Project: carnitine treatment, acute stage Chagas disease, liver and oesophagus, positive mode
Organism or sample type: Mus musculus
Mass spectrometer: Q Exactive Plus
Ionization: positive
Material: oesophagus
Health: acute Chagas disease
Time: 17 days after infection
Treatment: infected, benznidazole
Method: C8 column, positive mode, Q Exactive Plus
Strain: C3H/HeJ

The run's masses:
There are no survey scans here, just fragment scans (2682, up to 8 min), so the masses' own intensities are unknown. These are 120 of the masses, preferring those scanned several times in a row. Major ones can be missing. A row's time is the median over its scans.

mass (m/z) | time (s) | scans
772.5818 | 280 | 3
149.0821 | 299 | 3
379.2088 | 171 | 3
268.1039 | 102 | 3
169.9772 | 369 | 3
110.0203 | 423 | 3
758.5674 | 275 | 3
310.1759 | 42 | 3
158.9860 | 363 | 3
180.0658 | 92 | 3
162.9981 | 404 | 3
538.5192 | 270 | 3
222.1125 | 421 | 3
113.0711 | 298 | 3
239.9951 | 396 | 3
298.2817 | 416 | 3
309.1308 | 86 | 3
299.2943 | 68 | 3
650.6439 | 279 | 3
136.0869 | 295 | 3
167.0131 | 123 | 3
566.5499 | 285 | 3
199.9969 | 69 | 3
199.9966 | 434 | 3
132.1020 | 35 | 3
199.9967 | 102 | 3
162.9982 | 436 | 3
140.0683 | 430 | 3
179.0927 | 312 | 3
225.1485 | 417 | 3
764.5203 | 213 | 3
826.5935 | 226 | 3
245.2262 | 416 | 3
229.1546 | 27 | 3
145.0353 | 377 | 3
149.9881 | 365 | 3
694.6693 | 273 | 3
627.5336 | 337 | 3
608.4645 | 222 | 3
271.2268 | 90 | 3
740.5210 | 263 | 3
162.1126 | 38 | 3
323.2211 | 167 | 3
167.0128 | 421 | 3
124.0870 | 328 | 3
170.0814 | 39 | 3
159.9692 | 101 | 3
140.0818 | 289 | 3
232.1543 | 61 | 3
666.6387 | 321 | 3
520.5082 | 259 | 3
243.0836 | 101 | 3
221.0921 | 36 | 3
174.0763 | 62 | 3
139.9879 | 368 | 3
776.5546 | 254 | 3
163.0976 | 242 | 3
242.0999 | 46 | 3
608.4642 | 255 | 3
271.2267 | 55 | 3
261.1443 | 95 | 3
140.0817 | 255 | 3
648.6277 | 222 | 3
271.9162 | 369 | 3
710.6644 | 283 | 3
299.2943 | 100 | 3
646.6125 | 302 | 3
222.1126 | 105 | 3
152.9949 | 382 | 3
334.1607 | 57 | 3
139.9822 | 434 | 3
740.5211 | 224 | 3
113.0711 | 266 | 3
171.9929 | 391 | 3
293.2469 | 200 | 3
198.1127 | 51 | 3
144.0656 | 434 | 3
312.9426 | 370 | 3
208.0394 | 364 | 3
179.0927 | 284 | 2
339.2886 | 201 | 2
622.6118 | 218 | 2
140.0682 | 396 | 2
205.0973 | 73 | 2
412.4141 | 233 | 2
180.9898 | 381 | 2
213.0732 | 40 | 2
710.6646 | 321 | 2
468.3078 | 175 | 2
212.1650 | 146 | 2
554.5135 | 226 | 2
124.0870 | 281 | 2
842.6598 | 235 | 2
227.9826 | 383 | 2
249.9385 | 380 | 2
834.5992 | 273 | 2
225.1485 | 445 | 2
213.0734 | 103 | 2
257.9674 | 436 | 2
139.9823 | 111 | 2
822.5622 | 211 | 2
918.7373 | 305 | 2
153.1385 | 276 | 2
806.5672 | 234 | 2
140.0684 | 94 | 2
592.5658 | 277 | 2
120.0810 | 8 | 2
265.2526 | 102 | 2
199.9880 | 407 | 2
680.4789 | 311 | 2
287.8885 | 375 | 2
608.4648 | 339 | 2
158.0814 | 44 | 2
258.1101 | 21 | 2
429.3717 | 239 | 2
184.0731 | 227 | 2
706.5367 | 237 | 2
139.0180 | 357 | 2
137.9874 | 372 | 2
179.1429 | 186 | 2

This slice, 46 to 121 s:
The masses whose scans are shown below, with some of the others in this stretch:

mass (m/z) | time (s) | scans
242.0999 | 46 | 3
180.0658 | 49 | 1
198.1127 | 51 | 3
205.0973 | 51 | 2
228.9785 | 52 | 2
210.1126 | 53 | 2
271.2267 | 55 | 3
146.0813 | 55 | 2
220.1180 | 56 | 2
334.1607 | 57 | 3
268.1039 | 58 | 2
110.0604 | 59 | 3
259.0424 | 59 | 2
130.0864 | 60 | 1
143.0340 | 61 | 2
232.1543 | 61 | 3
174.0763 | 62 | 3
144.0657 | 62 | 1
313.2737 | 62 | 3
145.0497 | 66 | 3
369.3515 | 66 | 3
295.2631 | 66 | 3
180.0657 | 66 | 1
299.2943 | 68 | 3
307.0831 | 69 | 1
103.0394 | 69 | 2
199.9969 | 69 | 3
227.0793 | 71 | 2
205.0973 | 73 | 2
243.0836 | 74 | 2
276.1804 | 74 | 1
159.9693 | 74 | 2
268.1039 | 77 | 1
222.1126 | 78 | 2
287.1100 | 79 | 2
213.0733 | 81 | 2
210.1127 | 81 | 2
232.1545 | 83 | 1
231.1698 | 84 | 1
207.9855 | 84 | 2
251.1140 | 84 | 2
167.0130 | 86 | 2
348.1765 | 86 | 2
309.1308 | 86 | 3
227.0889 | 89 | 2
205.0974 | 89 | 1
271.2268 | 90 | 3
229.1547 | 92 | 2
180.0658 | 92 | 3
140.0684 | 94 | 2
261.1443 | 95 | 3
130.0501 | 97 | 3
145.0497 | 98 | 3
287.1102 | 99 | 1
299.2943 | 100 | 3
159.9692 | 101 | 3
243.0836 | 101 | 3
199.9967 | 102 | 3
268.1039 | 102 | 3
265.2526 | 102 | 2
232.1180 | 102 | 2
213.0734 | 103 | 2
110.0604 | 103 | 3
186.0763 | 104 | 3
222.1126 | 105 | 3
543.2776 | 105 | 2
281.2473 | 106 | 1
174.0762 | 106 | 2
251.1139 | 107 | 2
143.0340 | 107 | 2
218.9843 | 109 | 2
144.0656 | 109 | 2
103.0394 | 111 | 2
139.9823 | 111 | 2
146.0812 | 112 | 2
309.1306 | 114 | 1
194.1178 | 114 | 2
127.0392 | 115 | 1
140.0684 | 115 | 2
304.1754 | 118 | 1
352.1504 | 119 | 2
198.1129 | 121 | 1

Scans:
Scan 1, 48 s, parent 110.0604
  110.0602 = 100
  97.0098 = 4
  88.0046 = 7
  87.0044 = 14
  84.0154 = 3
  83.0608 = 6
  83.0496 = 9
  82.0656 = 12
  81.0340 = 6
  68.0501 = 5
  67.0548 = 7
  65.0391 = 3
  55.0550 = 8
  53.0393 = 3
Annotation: Ion formula probably C6H8NO+. A better scan would help confirm this. Confidence 0.88.
Assigned peaks:
  110.0602 C6H8NO+ precursor
  83.0496 C5H7O+ (loss of HCN)
  82.0656 C5H8N+ (loss of CO)
  81.0340 C5H5O+ (loss of CH3N)
  68.0501 C4H6N+ (loss of C2H2O)
  67.0548 C5H7+ (loss of HNCO)
  65.0391 C5H5+ (loss of CH3NO)
  55.0550 C4H7+ (loss of C2HNO)
  53.0393 C4H5+ (loss of C2H3NO)

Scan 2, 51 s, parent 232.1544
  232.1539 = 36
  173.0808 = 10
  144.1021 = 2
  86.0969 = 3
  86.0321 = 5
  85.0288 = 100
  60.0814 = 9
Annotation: [M+H]+ of CAR 4:0, C11H21NO4; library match, given at the level the spectrum supports.
Assigned peaks:
  232.1539 C11H22NO4+ precursor
  173.0808 C8H13O4+ (loss of C3H9N)
  144.1021 C7H14NO2+ (loss of C4H8O2)
  85.0288 C4H5O2+
  60.0814 C3H10N+

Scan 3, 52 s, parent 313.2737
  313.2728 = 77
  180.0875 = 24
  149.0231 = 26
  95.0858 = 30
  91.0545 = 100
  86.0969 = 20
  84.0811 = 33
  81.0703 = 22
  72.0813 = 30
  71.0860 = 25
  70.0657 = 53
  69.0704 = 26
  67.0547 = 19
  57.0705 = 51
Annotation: Fragments with one fitting formula: 95.0858 C7H11+, 91.0545 C7H7+, 86.0969 C5H12N+, 84.0811 C5H10N+, 81.0703 C6H9+, 72.0813 C4H10N+, 71.0860 C5H11+, 70.0657 C4H8N+, 69.0704 C5H9+, 67.0547 C5H7+, 57.0705 C4H9+. Commonly read as 91.0545 (benzyl or tropylium), 86.0969 (leucine or isoleucine immonium), 84.0811 (lysine or pipecolate immonium), though other structures fit. No formula scored well. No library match.

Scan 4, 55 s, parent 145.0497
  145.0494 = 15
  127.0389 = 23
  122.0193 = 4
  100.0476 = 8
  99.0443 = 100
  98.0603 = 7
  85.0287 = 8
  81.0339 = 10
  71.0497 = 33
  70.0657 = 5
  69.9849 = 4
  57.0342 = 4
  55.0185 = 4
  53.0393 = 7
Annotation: Ion formula C6H9O4+; adduct and structure open. Confidence 1.00.
Assigned peaks:
  145.0494 C6H9O4+ precursor
  127.0389 C6H7O3+ (loss of H2O)
  99.0443 C5H7O2+ (loss of CH2O2)
  85.0287 C4H5O2+ (loss of C2H4O2)
  81.0339 C5H5O+ (loss of CH2O2 + H2O)
  71.0497 C4H7O+ (loss of C2H2O3)
  57.0342 C3H5O+ (loss of C3H4O3)
  55.0185 C3H3O+ (loss of C3H6O3)
  53.0393 C4H5+ (loss of C2H4O4)

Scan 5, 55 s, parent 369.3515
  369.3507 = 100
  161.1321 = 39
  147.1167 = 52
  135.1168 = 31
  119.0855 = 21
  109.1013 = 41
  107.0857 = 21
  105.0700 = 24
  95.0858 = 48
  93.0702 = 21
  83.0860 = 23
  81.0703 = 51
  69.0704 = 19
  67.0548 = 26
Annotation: Level 4: C27H45+.
Assigned peaks:
  369.3507 C27H45+ precursor
  161.1321 C12H17+
  147.1167 C11H15+
  135.1168 C10H15+
  119.0855 C9H11+
  109.1013 C8H13+
  107.0857 C8H11+
  105.0700 C8H9+
  95.0858 C7H11+
  93.0702 C7H9+
  83.0860 C6H11+
  81.0703 C6H9+
  69.0704 C5H9+
  67.0548 C5H7+

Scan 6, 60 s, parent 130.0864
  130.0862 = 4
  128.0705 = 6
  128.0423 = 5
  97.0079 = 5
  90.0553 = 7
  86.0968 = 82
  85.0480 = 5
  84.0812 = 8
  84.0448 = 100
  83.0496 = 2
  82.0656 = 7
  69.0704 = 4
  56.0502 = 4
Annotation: Ion formula C6H12NO2+; adduct and structure open. Confidence 0.99.
Assigned peaks:
  130.0862 C6H12NO2+ precursor
  90.0553 C3H8NO2+ (loss of C3H4)
  86.0968 C5H12N+ (loss of CO2)
  84.0812 C5H10N+ (loss of CH2O2)
  84.0448 C4H6NO+ (loss of C2H6O)
  82.0656 C5H8N+ (loss of CH4O2)
  69.0704 C5H9+ (loss of CH3NO2)
  56.0502 C3H6N+ (loss of C3H6O2)

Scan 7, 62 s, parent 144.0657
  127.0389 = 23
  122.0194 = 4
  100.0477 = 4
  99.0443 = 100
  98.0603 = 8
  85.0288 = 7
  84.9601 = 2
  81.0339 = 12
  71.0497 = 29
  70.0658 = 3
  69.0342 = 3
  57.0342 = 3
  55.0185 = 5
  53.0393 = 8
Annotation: Ion formula C6H10NO3+; adduct and structure open. Confidence 1.00.
Candidates for C6H6O3 [M+NH4]+, with the chance of each:
  3-hydroxy-5-methylfuran-2-carbaldehyde, Cc1cc(O)c(C=O)o1: 0.08
  2-methyl-5-methylenefuran-3,4-dione, C=C1OC(C)C(=O)C1=O: 0.07
  not listed: 0.85
Assigned peaks:
  127.0389 C6H7O3+ (loss of NH3)
  99.0443 C5H7O2+ (loss of CH3NO)
  85.0288 C4H5O2+ (loss of C2H5NO)
  81.0339 C5H5O+ (loss of CH5NO2)
  71.0497 C4H7O+ (loss of C2H3NO2)
  55.0185 C3H3O+ (loss of C3H7NO2)
  53.0393 C4H5+ (loss of C2H5NO3)

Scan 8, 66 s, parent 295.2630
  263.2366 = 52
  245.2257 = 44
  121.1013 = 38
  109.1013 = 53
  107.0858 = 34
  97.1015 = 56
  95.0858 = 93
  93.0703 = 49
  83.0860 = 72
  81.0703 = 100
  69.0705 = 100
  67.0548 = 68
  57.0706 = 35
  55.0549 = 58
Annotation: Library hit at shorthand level: FA 18:1;O methyl ester | C19H36O3 | [M+H-H2O]+.
Assigned peaks:
  263.2366 C18H31O+ (loss of CH4O)
  245.2257 C18H29+
  121.1013 C9H13+
  109.1013 C8H13+
  107.0858 C8H11+
  97.1015 C7H13+
  95.0858 C7H11+
  93.0703 C7H9+
  83.0860 C6H11+
  81.0703 C6H9+
  69.0705 C5H9+
  67.0548 C5H7+
  57.0706 C4H9+
  55.0549 C4H7+

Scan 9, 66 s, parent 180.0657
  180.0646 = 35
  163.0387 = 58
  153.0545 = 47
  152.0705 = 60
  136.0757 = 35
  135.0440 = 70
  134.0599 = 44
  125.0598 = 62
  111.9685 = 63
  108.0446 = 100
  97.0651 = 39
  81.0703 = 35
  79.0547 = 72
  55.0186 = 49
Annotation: Ion formula probably C9H10NO3+. Confidence 0.83.
Candidates for C9H11NO4 [M+H-H2O]+, with the chance of each:
  dopa, NC(Cc1ccc(O)c(O)c1)C(=O)O: 0.19
  not listed: 0.81
Assigned peaks:
  180.0646 C9H10NO3+ precursor
  163.0387 C9H7O3+ (loss of NH3)
  153.0545 C8H9O3+ (loss of HCN)
  152.0705 C8H10NO2+ (loss of CO)
  136.0757 C8H10NO+ (loss of CO2)
  135.0440 C8H7O2+ (loss of CH3NO)
  134.0599 C8H8NO+ (loss of CH2O2)
  125.0598 C7H9O2+ (loss of C2HNO)
  108.0446 C6H6NO+ (loss of C3H4O2)
  97.0651 C6H9O+ (loss of C3HNO2)
  81.0703 C6H9+ (loss of C3HNO3)
  79.0547 C6H7+
  55.0186 C3H3O+

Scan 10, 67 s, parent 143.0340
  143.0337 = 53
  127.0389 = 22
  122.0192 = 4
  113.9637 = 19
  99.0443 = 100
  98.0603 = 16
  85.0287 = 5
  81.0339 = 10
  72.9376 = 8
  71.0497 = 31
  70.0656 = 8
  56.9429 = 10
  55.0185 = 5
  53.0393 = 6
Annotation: Ion formula C6H7O4+; adduct and structure open. Confidence 0.98.
Assigned peaks:
  143.0337 C6H7O4+ precursor
  99.0443 C5H7O2+ (loss of CO2)
  85.0287 C4H5O2+ (loss of C2H2O2)
  81.0339 C5H5O+ (loss of CH2O3)
  71.0497 C4H7O+ (loss of C2O3)
  55.0185 C3H3O+ (loss of C3H4O3)
  53.0393 C4H5+ (loss of C2H2O4)

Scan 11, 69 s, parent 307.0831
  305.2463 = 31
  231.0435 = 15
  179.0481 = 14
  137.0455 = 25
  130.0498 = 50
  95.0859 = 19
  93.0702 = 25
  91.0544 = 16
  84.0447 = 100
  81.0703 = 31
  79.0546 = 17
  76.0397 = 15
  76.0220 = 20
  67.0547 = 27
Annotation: Fragments with one fitting formula: 95.0859 C7H11+, 93.0702 C7H9+, 91.0544 C7H7+, 84.0447 C4H6NO+, 81.0703 C6H9+, 79.0546 C6H7+, 76.0397 C2H6NO2+, 67.0547 C5H7+. Commonly read as 91.0544 (benzyl or tropylium), 84.0447 (glutamate or glutamine fragment), though other structures fit. No formula scored well. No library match.

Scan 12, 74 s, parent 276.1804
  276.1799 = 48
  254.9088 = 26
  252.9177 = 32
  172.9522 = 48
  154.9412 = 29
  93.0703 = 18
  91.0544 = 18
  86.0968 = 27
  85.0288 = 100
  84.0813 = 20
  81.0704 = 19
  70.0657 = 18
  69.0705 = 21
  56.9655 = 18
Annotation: acylcarnitine; CAR 6:0;O; C13H25NO5; [M+H]+.
Assigned peaks:
  276.1799 C13H26NO5+ precursor
  93.0703 C7H9+
  91.0544 C7H7+
  86.0968 C5H12N+
  85.0288 C4H5O2+
  84.0813 C5H10N+
  81.0704 C6H9+
  70.0657 C4H8N+
  69.0705 C5H9+

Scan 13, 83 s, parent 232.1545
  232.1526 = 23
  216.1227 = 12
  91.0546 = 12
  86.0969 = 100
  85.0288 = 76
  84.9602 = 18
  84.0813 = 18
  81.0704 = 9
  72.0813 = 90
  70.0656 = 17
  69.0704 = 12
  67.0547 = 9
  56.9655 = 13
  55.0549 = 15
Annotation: Level 3: CAR 4:0 | C11H21NO4 | [M+H]+. The spectrum gives chain length, not branching or attachment site.
Assigned peaks:
  232.1526 C11H22NO4+ precursor
  216.1227 C10H18NO4+ (loss of CH4)
  91.0546 C7H7+
  86.0969 C5H12N+
  85.0288 C4H5O2+
  84.0813 C5H10N+
  81.0704 C6H9+
  72.0813 C4H10N+
  70.0656 C4H8N+
  69.0704 C5H9+
  67.0547 C5H7+
  55.0549 C4H7+

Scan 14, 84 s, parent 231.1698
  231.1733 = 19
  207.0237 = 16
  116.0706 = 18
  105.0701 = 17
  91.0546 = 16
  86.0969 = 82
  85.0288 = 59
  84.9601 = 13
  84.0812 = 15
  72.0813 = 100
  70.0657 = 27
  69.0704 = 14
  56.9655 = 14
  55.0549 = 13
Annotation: Likely formula C11H22N2O3 ([M+H]+, ion C11H23N2O3+). Confidence 0.91.
Assigned peaks:
  231.1733 C11H23N2O3+ precursor
  116.0706 C5H10NO2+
  105.0701 C8H9+
  91.0546 C7H7+
  86.0969 C5H12N+
  85.0288 C4H5O2+
  84.0812 C5H10N+
  72.0813 C4H10N+
  70.0657 C4H8N+
  69.0704 C5H9+
  55.0549 C4H7+

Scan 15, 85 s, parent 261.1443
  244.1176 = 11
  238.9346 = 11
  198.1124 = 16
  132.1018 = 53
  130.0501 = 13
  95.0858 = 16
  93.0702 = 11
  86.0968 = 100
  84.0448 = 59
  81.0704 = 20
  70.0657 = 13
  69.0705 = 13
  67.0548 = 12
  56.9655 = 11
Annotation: Likely formula C11H20N2O5 ([M+H]+, ion C11H21N2O5+). Confidence 0.98.
Candidates for C11H20N2O5 [M+H]+, with the chance of each:
  gamma-Glutamylleucine, CC(C)CC(NC(=O)CCC(N)C(=O)O)C(=O)O: 0.25
  gamma-Glu-Ile, CCC(C)C(NC(=O)CCC(N)C(=O)O)C(=O)O: 0.22
  2-[[(4S)-4-amino-4-carboxybutanoyl]amino]hexanoic acid, CCCCC(NC(=O)CCC(N)C(=O)O)C(=O)O: 0.10
  not listed: 0.43
Assigned peaks:
  244.1176 C11H18NO5+ (loss of NH3)
  198.1124 C10H16NO3+ (loss of CH5NO2)
  132.1018 C6H14NO2+
  130.0501 C5H8NO3+
  95.0858 C7H11+
  93.0702 C7H9+
  86.0968 C5H12N+
  84.0448 C4H6NO+
  81.0704 C6H9+
  70.0657 C4H8N+
  69.0705 C5H9+
  67.0548 C5H7+

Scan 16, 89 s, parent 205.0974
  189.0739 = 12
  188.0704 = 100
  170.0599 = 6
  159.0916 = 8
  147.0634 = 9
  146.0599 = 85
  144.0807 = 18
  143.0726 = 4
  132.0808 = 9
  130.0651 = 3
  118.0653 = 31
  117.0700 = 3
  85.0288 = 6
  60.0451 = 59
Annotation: Formula C11H12N2O2, ion [M+H]+. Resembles Tryptophan (c12ccccc1[nH]cc2CC(N)C(=O)O) but not peak for peak; possibly an isomer. The isomer O=C(O)CNCc1c[nH]c2ccccc12 fits about as well. Belongs to Indoles and derivatives.
Assigned peaks:
  188.0704 C11H10NO2+ (loss of NH3)
  170.0599 C11H8NO+ (loss of H2O + NH3)
  159.0916 C10H11N2+ (loss of CH2O2)
  146.0599 C9H8NO+ (loss of C2H5NO)
  144.0807 C10H10N+ (loss of CH3NO2)
  132.0808 C9H10N+ (loss of C2H3NO2)
  130.0651 C9H8N+ (loss of C2H5NO2)
  118.0653 C8H8N+ (loss of C3H5NO2)
  117.0700 C9H9+ (loss of C2H4N2O2)

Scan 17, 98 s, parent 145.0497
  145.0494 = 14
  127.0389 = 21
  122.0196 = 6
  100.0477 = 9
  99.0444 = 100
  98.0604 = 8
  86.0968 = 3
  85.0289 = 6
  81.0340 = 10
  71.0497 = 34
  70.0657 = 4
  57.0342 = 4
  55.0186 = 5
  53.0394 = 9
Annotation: Ion formula C6H9O4+; adduct and structure open. Confidence 1.00.
Assigned peaks:
  145.0494 C6H9O4+ precursor
  127.0389 C6H7O3+ (loss of H2O)
  99.0444 C5H7O2+ (loss of CH2O2)
  85.0289 C4H5O2+ (loss of C2H4O2)
  81.0340 C5H5O+ (loss of CH2O2 + H2O)
  71.0497 C4H7O+ (loss of C2H2O3)
  57.0342 C3H5O+ (loss of C3H4O3)
  55.0186 C3H3O+ (loss of C3H6O3)
  53.0394 C4H5+ (loss of C2H4O4)

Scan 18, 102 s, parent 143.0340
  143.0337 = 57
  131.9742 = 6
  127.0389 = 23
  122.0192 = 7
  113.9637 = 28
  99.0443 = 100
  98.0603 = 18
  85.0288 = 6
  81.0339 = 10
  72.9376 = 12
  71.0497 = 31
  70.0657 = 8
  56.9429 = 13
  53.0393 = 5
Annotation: Ion formula C6H7O4+; adduct and structure open. Confidence 0.98.
Assigned peaks:
  143.0337 C6H7O4+ precursor
  99.0443 C5H7O2+ (loss of CO2)
  85.0288 C4H5O2+ (loss of C2H2O2)
  81.0339 C5H5O+ (loss of CH2O3)
  71.0497 C4H7O+ (loss of C2O3)
  53.0393 C4H5+ (loss of C2H2O4)

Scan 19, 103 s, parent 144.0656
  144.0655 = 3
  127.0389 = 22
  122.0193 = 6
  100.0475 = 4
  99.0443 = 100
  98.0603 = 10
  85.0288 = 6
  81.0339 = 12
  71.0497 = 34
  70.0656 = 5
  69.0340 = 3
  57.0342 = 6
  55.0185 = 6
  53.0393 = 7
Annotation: Ion formula C6H10NO3+; adduct and structure open. Confidence 1.00.
Candidates for C6H6O3 [M+NH4]+, with the chance of each:
  3-hydroxy-5-methylfuran-2-carbaldehyde, Cc1cc(O)c(C=O)o1: 0.08
  2-methyl-5-methylenefuran-3,4-dione, C=C1OC(C)C(=O)C1=O: 0.07
  not listed: 0.85
Assigned peaks:
  144.0655 C6H10NO3+ precursor
  127.0389 C6H7O3+ (loss of NH3)
  99.0443 C5H7O2+ (loss of CH3NO)
  85.0288 C4H5O2+ (loss of C2H5NO)
  81.0339 C5H5O+ (loss of CH5NO2)
  71.0497 C4H7O+ (loss of C2H3NO2)
  57.0342 C3H5O+ (loss of C3H5NO2)
  55.0185 C3H3O+ (loss of C3H7NO2)
  53.0393 C4H5+ (loss of C2H5NO3)

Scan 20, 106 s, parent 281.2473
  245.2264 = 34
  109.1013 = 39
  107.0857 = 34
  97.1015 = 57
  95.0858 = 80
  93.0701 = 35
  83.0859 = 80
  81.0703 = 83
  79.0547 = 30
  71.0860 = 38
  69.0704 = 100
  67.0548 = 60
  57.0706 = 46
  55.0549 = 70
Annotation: Precursor ion composition C18H33O2+; no structure assigned.
Assigned peaks:
  245.2264 C18H29+ (loss of 2 H2O)
  109.1013 C8H13+
  107.0857 C8H11+
  97.1015 C7H13+
  95.0858 C7H11+
  93.0701 C7H9+
  83.0859 C6H11+
  81.0703 C6H9+
  79.0547 C6H7+
  71.0860 C5H11+
  69.0704 C5H9+
  67.0548 C5H7+
  57.0706 C4H9+
  55.0549 C4H7+

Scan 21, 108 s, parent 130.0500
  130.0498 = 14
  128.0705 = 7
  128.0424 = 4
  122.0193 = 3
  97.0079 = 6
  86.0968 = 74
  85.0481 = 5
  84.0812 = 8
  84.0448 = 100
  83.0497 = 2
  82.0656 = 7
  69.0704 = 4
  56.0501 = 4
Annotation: Ion formula C5H8NO3+; adduct and structure open. Confidence 1.00. Class: Carboxylic acids and derivatives. Possibly formed in the source.
Assigned peaks:
  130.0498 C5H8NO3+ precursor
  84.0448 C4H6NO+ (loss of CH2O2)

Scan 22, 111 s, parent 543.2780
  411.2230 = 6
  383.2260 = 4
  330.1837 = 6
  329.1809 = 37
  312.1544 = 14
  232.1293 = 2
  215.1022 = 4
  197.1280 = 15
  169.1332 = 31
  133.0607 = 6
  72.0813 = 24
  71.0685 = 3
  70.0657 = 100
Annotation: Likely formula C23H38N6O9 ([M+H]+, ion C23H39N6O9+). Confidence 0.99.
Candidates for C23H38N6O9 [M+H]+, with the chance of each:
  CC(C)C(N)C(=O)NC(CC(=O)O)C(=O)N1CCCC1C(=O)NC(C(=O)NC(CC(N)=O)C(=O)O)C(C)C (in silico): 0.20
  not listed: 0.80
Assigned peaks:
  411.2230 C19H31N4O6+
  197.1280 C10H17N2O2+
  169.1332 C9H17N2O+
  133.0607 C4H9N2O3+
  72.0813 C4H10N+
  70.0657 C4H8N+

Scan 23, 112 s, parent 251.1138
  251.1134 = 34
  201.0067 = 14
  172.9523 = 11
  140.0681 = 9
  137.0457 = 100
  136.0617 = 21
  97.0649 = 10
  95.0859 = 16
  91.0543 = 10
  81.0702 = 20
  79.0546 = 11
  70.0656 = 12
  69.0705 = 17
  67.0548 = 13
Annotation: Fragments with one fitting formula: 91.0543 C7H7+, 81.0702 C6H9+, 70.0656 C4H8N+, 69.0705 C5H9+, 67.0548 C5H7+. Candidate ion formulas, none certain: C11H15N4O3+ 0.42. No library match.

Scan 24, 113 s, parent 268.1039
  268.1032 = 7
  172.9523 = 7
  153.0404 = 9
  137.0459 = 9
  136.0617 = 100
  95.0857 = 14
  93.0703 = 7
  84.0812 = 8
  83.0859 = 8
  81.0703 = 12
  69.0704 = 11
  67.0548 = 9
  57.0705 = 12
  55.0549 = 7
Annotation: Likely Adenosine, Nc1ncnc2c1ncn2C1OC(CO)C(O)C1O or a close isomer (C10H13N5O4, [M+H]+). Confidence 0.82.
Candidates for C10H13N5O4 [M+H]+, with the chance of each:
  Adenosine, Nc1ncnc2c1ncn2C1OC(CO)C(O)C1O: 0.48
  not listed: 0.52
Assigned peaks:
  268.1032 C10H14N5O4+ precursor
  153.0404 C5H5N4O2+
  137.0459 C5H5N4O+
  136.0617 C5H6N5+
  95.0857 C7H11+
  93.0703 C7H9+
  84.0812 C5H10N+
  83.0859 C6H11+
  81.0703 C6H9+
  69.0704 C5H9+
  67.0548 C5H7+
  57.0705 C4H9+
  55.0549 C4H7+

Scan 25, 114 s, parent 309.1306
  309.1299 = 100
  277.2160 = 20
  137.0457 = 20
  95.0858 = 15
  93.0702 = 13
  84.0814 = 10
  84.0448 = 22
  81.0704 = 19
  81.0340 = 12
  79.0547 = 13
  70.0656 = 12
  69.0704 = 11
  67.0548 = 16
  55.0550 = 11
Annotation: Ion formula probably C12H17N6O4+. This ion alone may not settle the call. Confidence 0.88.
Assigned peaks:
  309.1299 C12H17N6O4+ precursor
  137.0457 C5H5N4O+
  95.0858 C7H11+
  93.0702 C7H9+
  84.0814 C5H10N+
  84.0448 C4H6NO+
  81.0704 C6H9+
  81.0340 C5H5O+
  79.0547 C6H7+
  70.0656 C4H8N+
  69.0704 C5H9+
  67.0548 C5H7+
  55.0550 C4H7+

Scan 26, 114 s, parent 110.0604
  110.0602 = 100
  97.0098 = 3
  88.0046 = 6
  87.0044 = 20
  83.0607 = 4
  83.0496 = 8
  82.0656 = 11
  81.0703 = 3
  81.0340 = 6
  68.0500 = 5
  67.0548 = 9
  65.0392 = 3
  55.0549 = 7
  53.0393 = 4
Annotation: Likely formula C6H7NO ([M+H]+, ion C6H8NO+). A better scan would help confirm this. Confidence 0.84.
Candidates for C6H7NO [M+H]+, with the chance of each:
  2-aminophenol, Nc1ccccc1O: 0.05
  2-methyl-4-oxopent-2-enenitrile, CC(=O)C=C(C)C#N: 0.04
  3-oxocyclopentanecarbonitrile, N#CC1CCC(=O)C1: 0.03
  not listed: 0.88
Assigned peaks:
  110.0602 C6H8NO+ precursor
  83.0496 C5H7O+ (loss of HCN)
  82.0656 C5H8N+ (loss of CO)
  81.0340 C5H5O+ (loss of CH3N)
  68.0500 C4H6N+ (loss of C2H2O)
  67.0548 C5H7+ (loss of HNCO)
  65.0392 C5H5+ (loss of CH3NO)
  55.0549 C4H7+ (loss of C2HNO)
  53.0393 C4H5+ (loss of C2H3NO)

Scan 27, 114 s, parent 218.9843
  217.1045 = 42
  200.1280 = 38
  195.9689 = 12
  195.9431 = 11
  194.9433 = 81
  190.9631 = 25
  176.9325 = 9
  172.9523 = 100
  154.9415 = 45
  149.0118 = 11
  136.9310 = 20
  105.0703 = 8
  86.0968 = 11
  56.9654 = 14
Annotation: No formula scored well. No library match.

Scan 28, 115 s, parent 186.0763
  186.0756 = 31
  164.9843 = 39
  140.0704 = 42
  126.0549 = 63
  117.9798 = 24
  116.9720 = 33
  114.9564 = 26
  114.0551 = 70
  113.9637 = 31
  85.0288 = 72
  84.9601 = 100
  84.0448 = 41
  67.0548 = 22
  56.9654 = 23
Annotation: Ion formula probably C8H12NO4+. Confidence 0.67.
Assigned peaks:
  186.0756 C8H12NO4+ precursor
  140.0704 C7H10NO2+ (loss of CH2O2)
  126.0549 C6H8NO2+ (loss of C2H4O2)
  114.0551 C5H8NO2+ (loss of C3H4O2)
  85.0288 C4H5O2+
  84.0448 C4H6NO+
  67.0548 C5H7+

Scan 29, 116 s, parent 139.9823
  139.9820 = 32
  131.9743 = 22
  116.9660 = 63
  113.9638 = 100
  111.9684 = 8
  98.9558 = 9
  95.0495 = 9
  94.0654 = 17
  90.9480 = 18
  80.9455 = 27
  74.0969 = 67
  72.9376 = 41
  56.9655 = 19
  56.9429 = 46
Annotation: Likely inorganic or metal-containing ion. Confidence 0.80.

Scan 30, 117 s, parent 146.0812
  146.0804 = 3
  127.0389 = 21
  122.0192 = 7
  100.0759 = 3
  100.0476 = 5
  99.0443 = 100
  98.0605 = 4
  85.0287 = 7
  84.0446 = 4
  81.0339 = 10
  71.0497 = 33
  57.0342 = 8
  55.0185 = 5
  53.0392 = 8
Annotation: Ion formula C6H12NO3+; adduct and structure open. Confidence 0.94.
Assigned peaks:
  146.0804 C6H12NO3+ precursor
  99.0443 C5H7O2+ (loss of CH5NO)
  98.0605 C5H8NO+ (loss of CH4O2)
  85.0287 C4H5O2+ (loss of C2H7NO)
  84.0446 C4H6NO+ (loss of C2H6O2)
  81.0339 C5H5O+
  71.0497 C4H7O+ (loss of C2H5NO2)
  57.0342 C3H5O+ (loss of C3H7NO2)
  55.0185 C3H3O+ (loss of C3H9NO2)
  53.0392 C4H5+ (loss of C2H7NO3)

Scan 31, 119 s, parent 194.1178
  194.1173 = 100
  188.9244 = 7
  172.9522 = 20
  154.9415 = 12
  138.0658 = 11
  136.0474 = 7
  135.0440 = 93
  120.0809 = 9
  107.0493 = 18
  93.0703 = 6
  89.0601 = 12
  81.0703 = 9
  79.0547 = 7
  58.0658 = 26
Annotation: Likely formula C11H15NO2 ([M+H]+, ion C11H16NO2+). Confidence 0.74.
Assigned peaks:
  194.1173 C11H16NO2+ precursor
  135.0440 C8H7O2+ (loss of C3H9N)
  120.0809 C8H10N+ (loss of C3H6O2)
  107.0493 C7H7O+ (loss of C4H9NO)
  93.0703 C7H9+
  81.0703 C6H9+
  79.0547 C6H7+
  58.0658 C3H8N+

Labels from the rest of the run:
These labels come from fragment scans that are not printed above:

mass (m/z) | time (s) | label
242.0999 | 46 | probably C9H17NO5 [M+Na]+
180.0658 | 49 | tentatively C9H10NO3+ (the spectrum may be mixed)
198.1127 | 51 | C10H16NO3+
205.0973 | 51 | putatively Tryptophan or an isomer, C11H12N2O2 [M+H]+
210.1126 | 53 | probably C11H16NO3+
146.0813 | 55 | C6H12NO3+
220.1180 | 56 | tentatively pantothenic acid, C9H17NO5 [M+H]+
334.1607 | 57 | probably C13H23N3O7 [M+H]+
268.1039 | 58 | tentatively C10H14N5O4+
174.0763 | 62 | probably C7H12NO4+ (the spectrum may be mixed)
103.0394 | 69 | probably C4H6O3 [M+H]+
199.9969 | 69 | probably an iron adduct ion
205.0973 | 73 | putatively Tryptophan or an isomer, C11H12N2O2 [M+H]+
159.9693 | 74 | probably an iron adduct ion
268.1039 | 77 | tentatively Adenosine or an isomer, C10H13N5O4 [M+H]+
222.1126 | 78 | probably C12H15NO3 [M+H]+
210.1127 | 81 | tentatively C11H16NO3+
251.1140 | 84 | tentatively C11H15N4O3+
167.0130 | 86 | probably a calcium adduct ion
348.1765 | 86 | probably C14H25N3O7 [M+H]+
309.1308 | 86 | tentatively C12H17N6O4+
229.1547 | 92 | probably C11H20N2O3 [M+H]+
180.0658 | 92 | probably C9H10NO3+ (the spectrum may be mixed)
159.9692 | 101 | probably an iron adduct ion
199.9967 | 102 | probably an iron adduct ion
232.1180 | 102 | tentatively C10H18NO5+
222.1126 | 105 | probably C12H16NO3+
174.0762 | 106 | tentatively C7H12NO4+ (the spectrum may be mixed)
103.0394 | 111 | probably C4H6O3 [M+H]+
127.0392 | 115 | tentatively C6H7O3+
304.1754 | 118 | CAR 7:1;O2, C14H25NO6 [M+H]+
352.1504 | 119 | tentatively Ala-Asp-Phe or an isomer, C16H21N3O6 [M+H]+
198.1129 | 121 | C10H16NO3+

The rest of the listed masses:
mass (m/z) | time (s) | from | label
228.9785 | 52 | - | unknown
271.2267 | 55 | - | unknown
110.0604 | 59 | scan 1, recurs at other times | tentatively C6H8NO+ (perhaps background, or a peak's tail)
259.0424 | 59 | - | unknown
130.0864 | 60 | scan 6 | C6H12NO2+
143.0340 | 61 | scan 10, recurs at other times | C6H7O4+ (perhaps background, or a peak's tail)
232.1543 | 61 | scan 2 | putatively CAR 4:0, C11H21NO4 [M+H]+
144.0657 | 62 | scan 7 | C6H10NO3+
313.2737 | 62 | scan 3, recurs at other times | unknown (perhaps background, or a peak's tail)
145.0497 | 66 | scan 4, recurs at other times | C6H9O4+ (perhaps background, or a peak's tail)
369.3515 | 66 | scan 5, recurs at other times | C27H45+ (perhaps background, or a peak's tail)
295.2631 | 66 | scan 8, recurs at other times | putatively FA 18:1;O methyl ester, C19H36O3 [M+H-H2O]+ (perhaps background, or a peak's tail)
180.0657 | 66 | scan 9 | tentatively C9H10NO3+
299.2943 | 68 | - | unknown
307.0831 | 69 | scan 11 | unknown
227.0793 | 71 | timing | probably [M+Na]+ of the molecule that gives 205.0973 (putatively Tryptophan or an isomer)
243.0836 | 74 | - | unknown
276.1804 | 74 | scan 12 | CAR 6:0;O, C13H25NO5 [M+H]+
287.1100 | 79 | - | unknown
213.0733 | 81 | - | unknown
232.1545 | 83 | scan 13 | CAR 4:0, C11H21NO4 [M+H]+
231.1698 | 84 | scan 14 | probably C11H22N2O3 [M+H]+
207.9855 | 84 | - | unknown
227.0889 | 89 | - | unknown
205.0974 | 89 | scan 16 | tentatively Tryptophan or an isomer, C11H12N2O2 [M+H]+
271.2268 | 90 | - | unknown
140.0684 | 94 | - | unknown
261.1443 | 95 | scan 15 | probably C11H20N2O5 [M+H]+
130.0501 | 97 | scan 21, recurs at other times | C5H8NO3+ (perhaps background, or a peak's tail)
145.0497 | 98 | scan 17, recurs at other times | C6H9O4+ (perhaps background, or a peak's tail)
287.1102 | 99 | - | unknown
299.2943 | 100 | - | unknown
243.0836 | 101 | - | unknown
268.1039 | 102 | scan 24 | likely Adenosine or an isomer, C10H13N5O4 [M+H]+
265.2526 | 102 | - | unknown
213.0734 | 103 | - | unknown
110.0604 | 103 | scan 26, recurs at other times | probably C6H7NO [M+H]+ (perhaps background, or a peak's tail)
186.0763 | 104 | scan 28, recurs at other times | tentatively C8H12NO4+ (perhaps background, or a peak's tail)
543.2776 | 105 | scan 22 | probably C23H38N6O9 [M+H]+
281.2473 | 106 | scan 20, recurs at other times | C18H33O2+ (perhaps background, or a peak's tail)
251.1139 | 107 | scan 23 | unknown
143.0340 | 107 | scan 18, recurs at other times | C6H7O4+ (perhaps background, or a peak's tail)
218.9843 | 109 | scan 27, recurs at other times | unknown (perhaps background, or a peak's tail)
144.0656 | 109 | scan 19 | C6H10NO3+
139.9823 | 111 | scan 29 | probably an inorganic or metal-containing ion
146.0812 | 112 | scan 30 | C6H12NO3+
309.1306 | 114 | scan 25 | tentatively C12H17N6O4+
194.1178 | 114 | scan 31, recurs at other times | probably C11H15NO2 [M+H]+ (perhaps background, or a peak's tail)
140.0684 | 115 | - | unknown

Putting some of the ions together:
- At 73 s, 2 masses probably come from one molecule, putatively Tryptophan or an isomer (C11H12N2O2): 205.0973 [M+H]+ and 227.0793 [M+Na]+.